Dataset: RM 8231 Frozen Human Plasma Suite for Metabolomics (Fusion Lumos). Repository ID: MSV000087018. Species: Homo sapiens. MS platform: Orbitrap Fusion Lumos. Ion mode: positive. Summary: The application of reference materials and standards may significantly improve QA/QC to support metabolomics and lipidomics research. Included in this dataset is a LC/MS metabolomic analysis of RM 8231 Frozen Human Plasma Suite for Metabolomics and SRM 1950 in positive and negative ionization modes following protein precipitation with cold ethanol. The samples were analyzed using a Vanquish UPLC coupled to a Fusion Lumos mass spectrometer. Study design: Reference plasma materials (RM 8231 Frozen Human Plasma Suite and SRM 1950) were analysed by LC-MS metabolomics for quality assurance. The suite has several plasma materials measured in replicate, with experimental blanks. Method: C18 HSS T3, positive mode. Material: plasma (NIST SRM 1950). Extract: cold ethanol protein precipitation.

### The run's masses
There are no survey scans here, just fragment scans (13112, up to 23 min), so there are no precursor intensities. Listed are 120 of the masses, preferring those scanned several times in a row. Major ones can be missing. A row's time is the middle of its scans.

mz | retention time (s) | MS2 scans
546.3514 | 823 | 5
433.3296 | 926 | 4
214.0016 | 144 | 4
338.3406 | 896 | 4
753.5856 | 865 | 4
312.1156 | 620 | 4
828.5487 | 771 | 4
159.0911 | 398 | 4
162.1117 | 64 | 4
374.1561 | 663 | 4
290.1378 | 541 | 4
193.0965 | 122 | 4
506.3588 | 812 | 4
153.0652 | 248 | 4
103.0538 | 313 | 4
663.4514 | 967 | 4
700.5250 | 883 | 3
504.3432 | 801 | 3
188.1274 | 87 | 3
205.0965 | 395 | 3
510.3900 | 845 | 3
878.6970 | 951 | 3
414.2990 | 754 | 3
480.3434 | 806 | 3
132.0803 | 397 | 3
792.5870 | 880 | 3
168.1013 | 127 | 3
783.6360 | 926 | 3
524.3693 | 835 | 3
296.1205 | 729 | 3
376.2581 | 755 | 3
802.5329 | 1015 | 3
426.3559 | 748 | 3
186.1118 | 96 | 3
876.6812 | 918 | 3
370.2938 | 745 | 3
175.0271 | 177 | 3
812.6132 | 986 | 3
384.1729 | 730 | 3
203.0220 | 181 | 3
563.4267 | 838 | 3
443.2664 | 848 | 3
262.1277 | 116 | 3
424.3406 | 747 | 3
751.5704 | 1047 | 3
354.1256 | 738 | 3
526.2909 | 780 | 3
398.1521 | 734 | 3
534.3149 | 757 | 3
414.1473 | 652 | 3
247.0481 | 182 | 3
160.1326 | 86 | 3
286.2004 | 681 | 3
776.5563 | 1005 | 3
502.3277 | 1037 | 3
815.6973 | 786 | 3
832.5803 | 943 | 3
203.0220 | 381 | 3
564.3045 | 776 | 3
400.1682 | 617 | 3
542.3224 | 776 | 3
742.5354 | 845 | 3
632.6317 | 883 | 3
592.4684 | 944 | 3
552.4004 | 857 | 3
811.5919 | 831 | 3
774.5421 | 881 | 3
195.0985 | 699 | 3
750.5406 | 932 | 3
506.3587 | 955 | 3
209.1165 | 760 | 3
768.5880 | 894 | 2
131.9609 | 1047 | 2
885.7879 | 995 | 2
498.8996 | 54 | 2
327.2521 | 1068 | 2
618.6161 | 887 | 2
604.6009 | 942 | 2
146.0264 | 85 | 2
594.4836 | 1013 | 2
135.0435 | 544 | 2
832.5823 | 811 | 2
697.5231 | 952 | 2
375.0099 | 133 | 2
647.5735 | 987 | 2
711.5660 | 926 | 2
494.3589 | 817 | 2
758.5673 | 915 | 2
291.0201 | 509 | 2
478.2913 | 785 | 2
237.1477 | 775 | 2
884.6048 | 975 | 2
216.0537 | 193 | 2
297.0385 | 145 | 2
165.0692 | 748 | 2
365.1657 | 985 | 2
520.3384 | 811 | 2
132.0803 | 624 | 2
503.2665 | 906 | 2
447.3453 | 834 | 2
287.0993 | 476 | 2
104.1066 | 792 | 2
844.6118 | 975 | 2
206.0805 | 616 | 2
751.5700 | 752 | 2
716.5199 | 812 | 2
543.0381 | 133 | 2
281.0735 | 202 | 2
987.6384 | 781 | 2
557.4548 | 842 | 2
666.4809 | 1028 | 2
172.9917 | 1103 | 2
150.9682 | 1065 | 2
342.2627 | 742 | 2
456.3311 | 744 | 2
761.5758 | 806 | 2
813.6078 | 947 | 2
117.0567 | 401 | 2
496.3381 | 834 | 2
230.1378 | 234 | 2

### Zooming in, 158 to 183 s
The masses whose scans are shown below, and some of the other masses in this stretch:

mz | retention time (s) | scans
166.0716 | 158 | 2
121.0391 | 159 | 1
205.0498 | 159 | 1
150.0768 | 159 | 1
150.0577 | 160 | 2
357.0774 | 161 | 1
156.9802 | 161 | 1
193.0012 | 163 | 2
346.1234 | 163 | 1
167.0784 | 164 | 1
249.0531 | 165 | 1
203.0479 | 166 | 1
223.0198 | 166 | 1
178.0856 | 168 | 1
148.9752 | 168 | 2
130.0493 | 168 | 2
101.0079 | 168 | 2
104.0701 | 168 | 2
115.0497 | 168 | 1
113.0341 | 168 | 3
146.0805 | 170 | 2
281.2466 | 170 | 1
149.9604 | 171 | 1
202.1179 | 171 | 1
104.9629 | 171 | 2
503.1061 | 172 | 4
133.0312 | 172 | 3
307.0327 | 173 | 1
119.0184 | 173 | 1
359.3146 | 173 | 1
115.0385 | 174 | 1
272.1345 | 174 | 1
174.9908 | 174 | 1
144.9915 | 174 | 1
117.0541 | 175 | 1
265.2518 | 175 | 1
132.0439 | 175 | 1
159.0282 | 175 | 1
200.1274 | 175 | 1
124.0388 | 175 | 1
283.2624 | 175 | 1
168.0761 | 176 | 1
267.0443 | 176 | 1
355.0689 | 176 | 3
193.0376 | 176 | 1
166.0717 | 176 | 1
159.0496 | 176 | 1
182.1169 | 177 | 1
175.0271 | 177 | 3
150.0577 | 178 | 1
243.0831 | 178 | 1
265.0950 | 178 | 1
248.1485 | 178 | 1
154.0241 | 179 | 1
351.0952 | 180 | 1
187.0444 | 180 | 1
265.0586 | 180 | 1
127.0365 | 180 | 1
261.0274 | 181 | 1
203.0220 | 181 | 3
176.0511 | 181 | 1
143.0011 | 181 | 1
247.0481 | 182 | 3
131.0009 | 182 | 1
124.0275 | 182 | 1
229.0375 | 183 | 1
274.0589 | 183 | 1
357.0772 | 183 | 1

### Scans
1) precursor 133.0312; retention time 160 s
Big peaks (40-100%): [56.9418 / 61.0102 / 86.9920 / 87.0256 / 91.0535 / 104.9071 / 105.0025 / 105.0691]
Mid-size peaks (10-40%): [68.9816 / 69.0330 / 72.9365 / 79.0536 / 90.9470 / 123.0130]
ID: Best ion formula, uncertain: C5H9O2S+. Another ion of the same compound would help confirm this. Much of the strong signal is not assigned to this ion.

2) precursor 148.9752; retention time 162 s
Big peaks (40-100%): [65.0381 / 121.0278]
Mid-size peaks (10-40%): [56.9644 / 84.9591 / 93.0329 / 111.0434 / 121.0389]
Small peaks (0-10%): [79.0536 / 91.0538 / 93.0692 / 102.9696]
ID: Neutral losses: CH2O2 + H2O to 84.9591.

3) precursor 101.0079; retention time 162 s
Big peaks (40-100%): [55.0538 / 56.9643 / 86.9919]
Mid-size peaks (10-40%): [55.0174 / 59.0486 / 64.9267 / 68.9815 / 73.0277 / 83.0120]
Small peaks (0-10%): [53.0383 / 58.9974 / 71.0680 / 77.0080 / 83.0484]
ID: Neutral losses: CH4O to 68.9815.

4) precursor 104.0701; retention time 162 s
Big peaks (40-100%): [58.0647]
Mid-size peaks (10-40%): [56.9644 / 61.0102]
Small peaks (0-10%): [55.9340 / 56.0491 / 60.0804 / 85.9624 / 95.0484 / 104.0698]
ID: Likely formula C4H9NO2 ([M+H]+, ion C4H10NO2+). Likely class: Carboxylic acids and derivatives.
Peak formulas, by exact mass:
- 56.0491 C3H6N+ loss of CH4O2
- 58.0647 C3H8N+ loss of CH2O2
- 60.0804 C3H10N+ loss of CO2
- 104.0698 C4H10NO2+ precursor
Ranked candidates for C4H9NO2 [M+H]+:
- 2-aminobutyric acid, CCC(N)C(=O)O: 10%
- N-Ethylglycine, CCNCC(=O)O: 3%
- Dimethylglycine, CN(C)CC(=O)O: 3%
- something else: 84%

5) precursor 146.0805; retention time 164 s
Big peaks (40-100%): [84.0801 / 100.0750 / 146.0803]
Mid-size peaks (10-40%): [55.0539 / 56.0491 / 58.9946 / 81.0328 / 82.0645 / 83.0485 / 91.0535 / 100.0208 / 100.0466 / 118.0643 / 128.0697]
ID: Likely formula C6H11NO3 ([M+H]+, ion C6H12NO3+).
Peak formulas, by exact mass:
- 55.0539 C4H7+ loss of C2H5NO3
- 56.0491 C3H6N+ loss of C3H6O3
- 81.0328 C5H5O+
- 82.0645 C5H8N+ loss of CH2O2 + H2O
- 83.0485 C5H7O+ loss of CH5NO2
- 84.0801 C5H10N+ loss of CH2O3
- 100.0750 C5H10NO+ loss of CH2O2
- 128.0697 C6H10NO2+ loss of H2O
- 146.0803 C6H12NO3+ precursor

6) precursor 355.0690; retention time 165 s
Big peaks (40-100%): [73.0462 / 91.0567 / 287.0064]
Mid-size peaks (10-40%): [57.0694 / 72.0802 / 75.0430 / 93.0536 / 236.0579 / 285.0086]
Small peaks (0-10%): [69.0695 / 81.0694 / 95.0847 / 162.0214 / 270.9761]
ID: Neutral losses: C5H8 to 287.0064. Fragments with one fitting formula: 95.0847 C7H11+, 93.0536 C3H9O3+, 81.0694 C6H9+, 75.0430 C3H7O2+, 72.0802 C4H10N+, 69.0695 C5H9+, 57.0694 C4H9+.

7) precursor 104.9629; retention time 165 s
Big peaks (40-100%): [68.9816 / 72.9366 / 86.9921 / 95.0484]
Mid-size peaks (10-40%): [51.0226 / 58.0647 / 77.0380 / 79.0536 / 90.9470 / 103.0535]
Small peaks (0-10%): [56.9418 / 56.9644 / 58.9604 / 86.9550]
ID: Neutral losses: CH4O to 72.9366.

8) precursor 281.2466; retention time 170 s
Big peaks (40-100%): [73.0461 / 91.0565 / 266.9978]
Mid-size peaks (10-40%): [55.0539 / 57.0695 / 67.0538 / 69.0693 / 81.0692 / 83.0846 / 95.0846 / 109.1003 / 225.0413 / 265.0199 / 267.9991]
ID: Ion formula C18H33O2+; adduct and structure open. Much of the strong signal is not assigned to this ion.

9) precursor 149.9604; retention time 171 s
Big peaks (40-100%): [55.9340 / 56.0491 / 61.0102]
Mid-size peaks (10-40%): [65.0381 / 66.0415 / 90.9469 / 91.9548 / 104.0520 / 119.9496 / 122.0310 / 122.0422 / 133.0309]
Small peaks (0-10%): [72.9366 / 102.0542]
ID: Likely iron adduct ion: FeC2H6O4+. This scan alone may not settle the call.

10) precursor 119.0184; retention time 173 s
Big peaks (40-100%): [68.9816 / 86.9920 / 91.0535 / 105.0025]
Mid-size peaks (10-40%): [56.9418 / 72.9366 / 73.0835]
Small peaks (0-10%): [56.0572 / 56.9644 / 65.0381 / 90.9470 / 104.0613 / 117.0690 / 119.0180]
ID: Likely magnesium adduct ion: MgC2H7O4+.

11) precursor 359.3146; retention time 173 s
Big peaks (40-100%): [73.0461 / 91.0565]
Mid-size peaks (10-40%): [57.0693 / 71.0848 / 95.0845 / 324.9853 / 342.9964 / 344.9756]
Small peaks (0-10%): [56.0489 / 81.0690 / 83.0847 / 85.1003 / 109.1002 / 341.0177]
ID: Ion formula C21H43O4+; adduct and structure open. Much of the strong signal is not assigned to this ion.

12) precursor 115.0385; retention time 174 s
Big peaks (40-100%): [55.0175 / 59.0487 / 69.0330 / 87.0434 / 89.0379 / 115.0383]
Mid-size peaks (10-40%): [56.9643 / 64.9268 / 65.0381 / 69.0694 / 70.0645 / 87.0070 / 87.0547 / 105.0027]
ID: Neutral losses: CO to 87.0434, C2H4 to 87.0070, CH2O2 to 69.0330, C2H4O2 to 55.0175. Fragments with one fitting formula: 87.0434 C4H7O2+, 87.0070 C3H3O3+, 69.0330 C4H5O+, 65.0381 C5H5+, 59.0487 C3H7O+, 55.0175 C3H3O+.

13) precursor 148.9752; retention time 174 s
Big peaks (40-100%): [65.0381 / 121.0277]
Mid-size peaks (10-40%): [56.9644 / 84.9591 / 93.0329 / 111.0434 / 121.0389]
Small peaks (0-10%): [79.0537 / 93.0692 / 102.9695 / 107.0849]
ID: Neutral losses: CH2O2 + H2O to 84.9591.

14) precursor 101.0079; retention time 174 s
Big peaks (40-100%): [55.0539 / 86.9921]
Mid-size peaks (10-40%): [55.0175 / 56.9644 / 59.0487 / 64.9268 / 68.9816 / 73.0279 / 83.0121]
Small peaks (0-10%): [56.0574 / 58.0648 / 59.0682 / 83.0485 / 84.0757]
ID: Neutral losses: CH4O to 68.9816.

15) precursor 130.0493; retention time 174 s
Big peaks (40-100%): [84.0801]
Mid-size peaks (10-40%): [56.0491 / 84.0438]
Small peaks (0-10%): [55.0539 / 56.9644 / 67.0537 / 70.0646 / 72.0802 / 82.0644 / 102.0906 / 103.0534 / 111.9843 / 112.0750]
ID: Likely formula C5H7NO3 ([M+H]+, ion C5H8NO3+). Much of the strong signal is not assigned to this ion.

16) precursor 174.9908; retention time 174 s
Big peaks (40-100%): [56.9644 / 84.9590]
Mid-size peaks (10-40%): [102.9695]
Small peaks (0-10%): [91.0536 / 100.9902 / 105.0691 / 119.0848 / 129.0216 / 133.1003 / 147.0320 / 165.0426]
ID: Likely calcium adduct ion: CaC4H7O5+.

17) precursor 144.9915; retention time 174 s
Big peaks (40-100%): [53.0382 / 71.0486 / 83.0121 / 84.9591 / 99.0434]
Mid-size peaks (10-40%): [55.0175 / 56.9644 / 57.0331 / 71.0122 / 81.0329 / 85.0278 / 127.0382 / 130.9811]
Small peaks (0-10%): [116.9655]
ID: Fragments with one fitting formula: 83.0121 C4H3O2+, 71.0122 C3H3O2+.

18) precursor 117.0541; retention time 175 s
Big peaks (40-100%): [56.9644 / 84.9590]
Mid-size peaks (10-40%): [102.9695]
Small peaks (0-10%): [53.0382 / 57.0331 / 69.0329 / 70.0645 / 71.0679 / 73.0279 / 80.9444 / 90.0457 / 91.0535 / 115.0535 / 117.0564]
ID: Best ion formula, uncertain: C5H9O3+. The call may need more than this one scan. Much of the strong signal is not assigned to this ion.

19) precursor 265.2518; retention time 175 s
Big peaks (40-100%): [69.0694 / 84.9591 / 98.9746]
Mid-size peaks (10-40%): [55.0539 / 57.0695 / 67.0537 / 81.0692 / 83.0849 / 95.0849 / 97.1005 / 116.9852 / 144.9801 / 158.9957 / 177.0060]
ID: Ion formula C18H33O+; adduct and structure open.
Peak formulas, by exact mass:
- 55.0539 C4H7+
- 57.0695 C4H9+
- 67.0537 C5H7+ loss of C13H26O
- 69.0694 C5H9+ loss of C13H24O
- 81.0692 C6H9+ loss of C12H24O
- 83.0849 C6H11+ loss of C12H22O
- 95.0849 C7H11+ loss of C11H22O
- 97.1005 C7H13+ loss of C11H20O

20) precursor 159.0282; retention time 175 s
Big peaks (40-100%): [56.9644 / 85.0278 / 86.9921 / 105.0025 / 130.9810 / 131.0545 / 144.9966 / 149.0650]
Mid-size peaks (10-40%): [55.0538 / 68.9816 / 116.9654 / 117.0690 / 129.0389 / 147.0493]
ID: Neutral losses: C2H2O3 to 85.0278. Fragments with one fitting formula: 85.0278 C4H5O2+, 55.0538 C4H7+.

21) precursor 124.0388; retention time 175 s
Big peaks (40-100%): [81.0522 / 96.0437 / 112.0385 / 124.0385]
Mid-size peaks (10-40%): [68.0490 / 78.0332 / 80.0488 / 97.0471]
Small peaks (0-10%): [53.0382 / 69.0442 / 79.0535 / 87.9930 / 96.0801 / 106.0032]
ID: Likely formula C6H5NO2 ([M+H]+, ion C6H6NO2+).
Peak formulas, by exact mass:
- 53.0382 C4H5+ loss of C2HNO2
- 68.0490 C4H6N+ loss of C2O2
- 78.0332 C5H4N+ loss of CH2O2
- 80.0488 C5H6N+ loss of CO2
- 96.0437 C5H6NO+ loss of CO
- 124.0385 C6H6NO2+ precursor

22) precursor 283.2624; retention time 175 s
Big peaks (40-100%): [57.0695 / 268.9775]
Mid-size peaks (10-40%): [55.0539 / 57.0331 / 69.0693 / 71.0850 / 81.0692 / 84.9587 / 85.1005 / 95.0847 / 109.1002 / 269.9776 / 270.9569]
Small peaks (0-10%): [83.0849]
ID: Best ion formula, uncertain: C18H35O2+.
Peak formulas, by exact mass:
- 55.0539 C4H7+
- 57.0331 C3H5O+
- 57.0695 C4H9+
- 69.0693 C5H9+
- 71.0850 C5H11+
- 81.0692 C6H9+
- 83.0849 C6H11+
- 85.1005 C6H13+ loss of C12H22O2
- 95.0847 C7H11+ loss of C11H24O2
- 109.1002 C8H13+ loss of C10H22O2

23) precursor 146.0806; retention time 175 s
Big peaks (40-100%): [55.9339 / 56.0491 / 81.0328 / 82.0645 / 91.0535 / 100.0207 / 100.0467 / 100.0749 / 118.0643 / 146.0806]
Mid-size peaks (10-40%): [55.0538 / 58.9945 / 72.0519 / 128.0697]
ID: Best ion formula, uncertain: C6H12NO3+.
Peak formulas, by exact mass:
- 55.0538 C4H7+ loss of C2H5NO3
- 56.0491 C3H6N+ loss of C3H6O3
- 81.0328 C5H5O+
- 82.0645 C5H8N+ loss of CH2O2 + H2O
- 100.0749 C5H10NO+ loss of CH2O2
- 128.0697 C6H10NO2+ loss of H2O
- 146.0806 C6H12NO3+ precursor

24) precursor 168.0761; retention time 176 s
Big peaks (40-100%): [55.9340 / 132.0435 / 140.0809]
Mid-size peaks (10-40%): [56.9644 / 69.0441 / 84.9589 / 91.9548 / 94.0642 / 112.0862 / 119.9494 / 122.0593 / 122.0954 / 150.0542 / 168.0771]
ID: Best ion formula, uncertain: C7H10N3O2+. This scan alone may not settle the call.

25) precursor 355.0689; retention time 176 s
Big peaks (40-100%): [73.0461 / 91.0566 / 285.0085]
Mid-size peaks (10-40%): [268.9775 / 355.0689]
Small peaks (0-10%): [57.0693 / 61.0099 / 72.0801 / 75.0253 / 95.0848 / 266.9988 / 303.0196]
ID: Reads as siloxane background ion.

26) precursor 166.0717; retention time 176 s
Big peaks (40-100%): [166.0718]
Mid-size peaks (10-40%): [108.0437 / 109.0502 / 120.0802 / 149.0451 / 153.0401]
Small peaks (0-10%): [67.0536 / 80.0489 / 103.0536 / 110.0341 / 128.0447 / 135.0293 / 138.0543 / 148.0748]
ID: Likely formula C6H7N5O ([M+H]+, ion C6H8N5O+).

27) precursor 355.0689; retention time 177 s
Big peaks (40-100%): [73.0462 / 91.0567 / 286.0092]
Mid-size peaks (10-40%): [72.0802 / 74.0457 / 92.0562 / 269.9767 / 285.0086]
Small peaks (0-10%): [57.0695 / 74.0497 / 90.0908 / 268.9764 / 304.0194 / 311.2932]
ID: Fragments with one fitting formula: 72.0802 C4H10N+, 57.0695 C4H9+.

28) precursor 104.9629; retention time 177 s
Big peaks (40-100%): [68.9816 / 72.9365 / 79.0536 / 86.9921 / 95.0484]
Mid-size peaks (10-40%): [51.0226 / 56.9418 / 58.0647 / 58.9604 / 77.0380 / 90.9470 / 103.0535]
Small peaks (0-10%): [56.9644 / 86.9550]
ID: Neutral losses: CH4O to 72.9365.

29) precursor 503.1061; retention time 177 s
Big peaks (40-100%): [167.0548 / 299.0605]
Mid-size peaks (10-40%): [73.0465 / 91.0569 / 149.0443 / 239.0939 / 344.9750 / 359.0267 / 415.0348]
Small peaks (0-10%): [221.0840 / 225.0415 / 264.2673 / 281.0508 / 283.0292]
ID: Reads as siloxane background ion.

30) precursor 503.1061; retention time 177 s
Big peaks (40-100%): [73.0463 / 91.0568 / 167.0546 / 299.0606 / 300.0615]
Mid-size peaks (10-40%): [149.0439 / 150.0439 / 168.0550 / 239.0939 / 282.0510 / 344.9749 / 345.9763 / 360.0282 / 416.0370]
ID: Reads as siloxane background ion.

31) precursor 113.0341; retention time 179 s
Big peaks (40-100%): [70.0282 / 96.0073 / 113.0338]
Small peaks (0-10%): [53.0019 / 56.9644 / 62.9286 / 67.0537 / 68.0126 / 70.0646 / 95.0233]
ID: [M+H]+ of C4H4N2O2; best candidate, uncertain: Uracil, O=c1cc[nH]c(=O)[nH]1. Likely class: Diazines.
Peak formulas, by exact mass:
- 68.0126 C3H2NO+ loss of CH3NO
- 70.0282 C3H4NO+ loss of HNCO
- 95.0233 C4H3N2O+ loss of H2O
- 96.0073 C4H2NO2+ loss of NH3
- 113.0338 C4H5N2O2+ precursor
Ranked candidates for C4H4N2O2 [M+H]+:
- Uracil, O=c1cc[nH]c(=O)[nH]1: 61%
- something else: 39%

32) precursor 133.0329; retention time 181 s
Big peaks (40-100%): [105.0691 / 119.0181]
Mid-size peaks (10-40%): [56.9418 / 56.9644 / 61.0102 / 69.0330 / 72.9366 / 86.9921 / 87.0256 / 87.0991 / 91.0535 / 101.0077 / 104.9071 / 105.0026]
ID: Neutral losses: C2H6O to 86.9921. Fragments with one fitting formula: 69.0330 C4H5O+.

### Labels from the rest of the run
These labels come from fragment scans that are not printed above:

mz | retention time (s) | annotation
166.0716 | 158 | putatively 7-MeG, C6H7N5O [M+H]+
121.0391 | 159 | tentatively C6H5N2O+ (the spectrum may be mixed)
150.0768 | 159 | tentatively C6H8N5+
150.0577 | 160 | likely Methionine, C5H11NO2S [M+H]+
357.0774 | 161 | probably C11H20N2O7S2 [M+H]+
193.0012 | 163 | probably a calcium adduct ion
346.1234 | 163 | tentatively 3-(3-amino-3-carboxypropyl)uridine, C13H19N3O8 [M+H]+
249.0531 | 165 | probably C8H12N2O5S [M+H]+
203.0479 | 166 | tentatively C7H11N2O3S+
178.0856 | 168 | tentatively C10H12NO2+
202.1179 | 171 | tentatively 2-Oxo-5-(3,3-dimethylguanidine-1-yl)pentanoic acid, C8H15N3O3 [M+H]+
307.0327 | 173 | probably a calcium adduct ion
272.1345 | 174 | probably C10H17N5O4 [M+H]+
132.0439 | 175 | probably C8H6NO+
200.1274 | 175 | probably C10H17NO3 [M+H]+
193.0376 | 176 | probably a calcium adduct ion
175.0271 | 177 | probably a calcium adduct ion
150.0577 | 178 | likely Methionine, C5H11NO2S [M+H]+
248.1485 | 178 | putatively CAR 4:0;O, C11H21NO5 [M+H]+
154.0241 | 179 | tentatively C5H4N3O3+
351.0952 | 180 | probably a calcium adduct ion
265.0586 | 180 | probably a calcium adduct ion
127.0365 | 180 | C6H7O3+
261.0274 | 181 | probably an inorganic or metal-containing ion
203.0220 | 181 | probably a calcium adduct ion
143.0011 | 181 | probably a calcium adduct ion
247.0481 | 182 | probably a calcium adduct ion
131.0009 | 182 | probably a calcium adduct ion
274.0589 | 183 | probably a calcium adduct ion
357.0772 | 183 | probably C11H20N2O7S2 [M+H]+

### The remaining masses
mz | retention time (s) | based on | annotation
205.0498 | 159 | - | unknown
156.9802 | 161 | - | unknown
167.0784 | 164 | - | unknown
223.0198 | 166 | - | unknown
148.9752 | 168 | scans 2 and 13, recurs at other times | unknown (perhaps background, or a peak's tail)
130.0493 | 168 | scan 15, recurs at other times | probably C5H7NO3 [M+H]+ (the spectrum may be mixed) (perhaps background, or a peak's tail)
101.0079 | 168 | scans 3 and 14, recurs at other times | unknown (perhaps background, or a peak's tail)
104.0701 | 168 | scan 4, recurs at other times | probably C4H9NO2 [M+H]+ (perhaps background, or a peak's tail)
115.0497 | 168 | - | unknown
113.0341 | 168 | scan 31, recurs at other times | tentatively Uracil, C4H4N2O2 [M+H]+ (perhaps background, or a peak's tail)
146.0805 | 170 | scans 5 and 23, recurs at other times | probably C6H11NO3 [M+H]+ (perhaps background, or a peak's tail)
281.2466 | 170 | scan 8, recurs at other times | probably C18H33O2+ (the spectrum may be mixed) (perhaps background, or a peak's tail)
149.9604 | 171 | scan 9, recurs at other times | probably an iron adduct ion (perhaps background, or a peak's tail)
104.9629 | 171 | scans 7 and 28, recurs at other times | unknown (perhaps background, or a peak's tail)
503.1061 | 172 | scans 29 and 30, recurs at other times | probably a siloxane background ion (perhaps background, or a peak's tail)
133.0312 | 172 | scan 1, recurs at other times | tentatively C5H9O2S+ (the spectrum may be mixed) (perhaps background, or a peak's tail)
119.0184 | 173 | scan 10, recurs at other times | probably a magnesium adduct ion (perhaps background, or a peak's tail)
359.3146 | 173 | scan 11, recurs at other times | probably C21H43O4+ (the spectrum may be mixed) (perhaps background, or a peak's tail)
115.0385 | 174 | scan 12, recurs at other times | unknown (perhaps background, or a peak's tail)
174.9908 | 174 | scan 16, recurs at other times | probably a calcium adduct ion (perhaps background, or a peak's tail)
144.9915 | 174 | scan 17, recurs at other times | unknown (perhaps background, or a peak's tail)
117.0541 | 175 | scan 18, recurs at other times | tentatively C5H9O3+ (the spectrum may be mixed) (perhaps background, or a peak's tail)
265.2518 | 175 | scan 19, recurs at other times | C18H33O+ (perhaps background, or a peak's tail)
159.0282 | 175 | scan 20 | unknown
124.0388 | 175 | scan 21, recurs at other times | probably C6H5NO2 [M+H]+ (perhaps background, or a peak's tail)
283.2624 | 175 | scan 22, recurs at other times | tentatively C18H35O2+ (perhaps background, or a peak's tail)
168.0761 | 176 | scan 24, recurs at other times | tentatively C7H10N3O2+ (perhaps background, or a peak's tail)
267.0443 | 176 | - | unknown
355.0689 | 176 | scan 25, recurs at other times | probably a siloxane background ion (perhaps background, or a peak's tail)
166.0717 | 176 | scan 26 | probably C6H7N5O [M+H]+
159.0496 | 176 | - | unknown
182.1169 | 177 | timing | probably [M+H-H2O]+ of the molecule that gives 200.1274 (C10H17NO3)
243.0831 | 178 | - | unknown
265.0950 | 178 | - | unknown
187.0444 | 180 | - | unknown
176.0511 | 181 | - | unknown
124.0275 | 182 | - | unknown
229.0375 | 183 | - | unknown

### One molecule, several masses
- At 175 s, 2 masses probably come from one molecule, C10H17NO3: 200.1274 [M+H]+ and 182.1169 [M+H-H2O]+.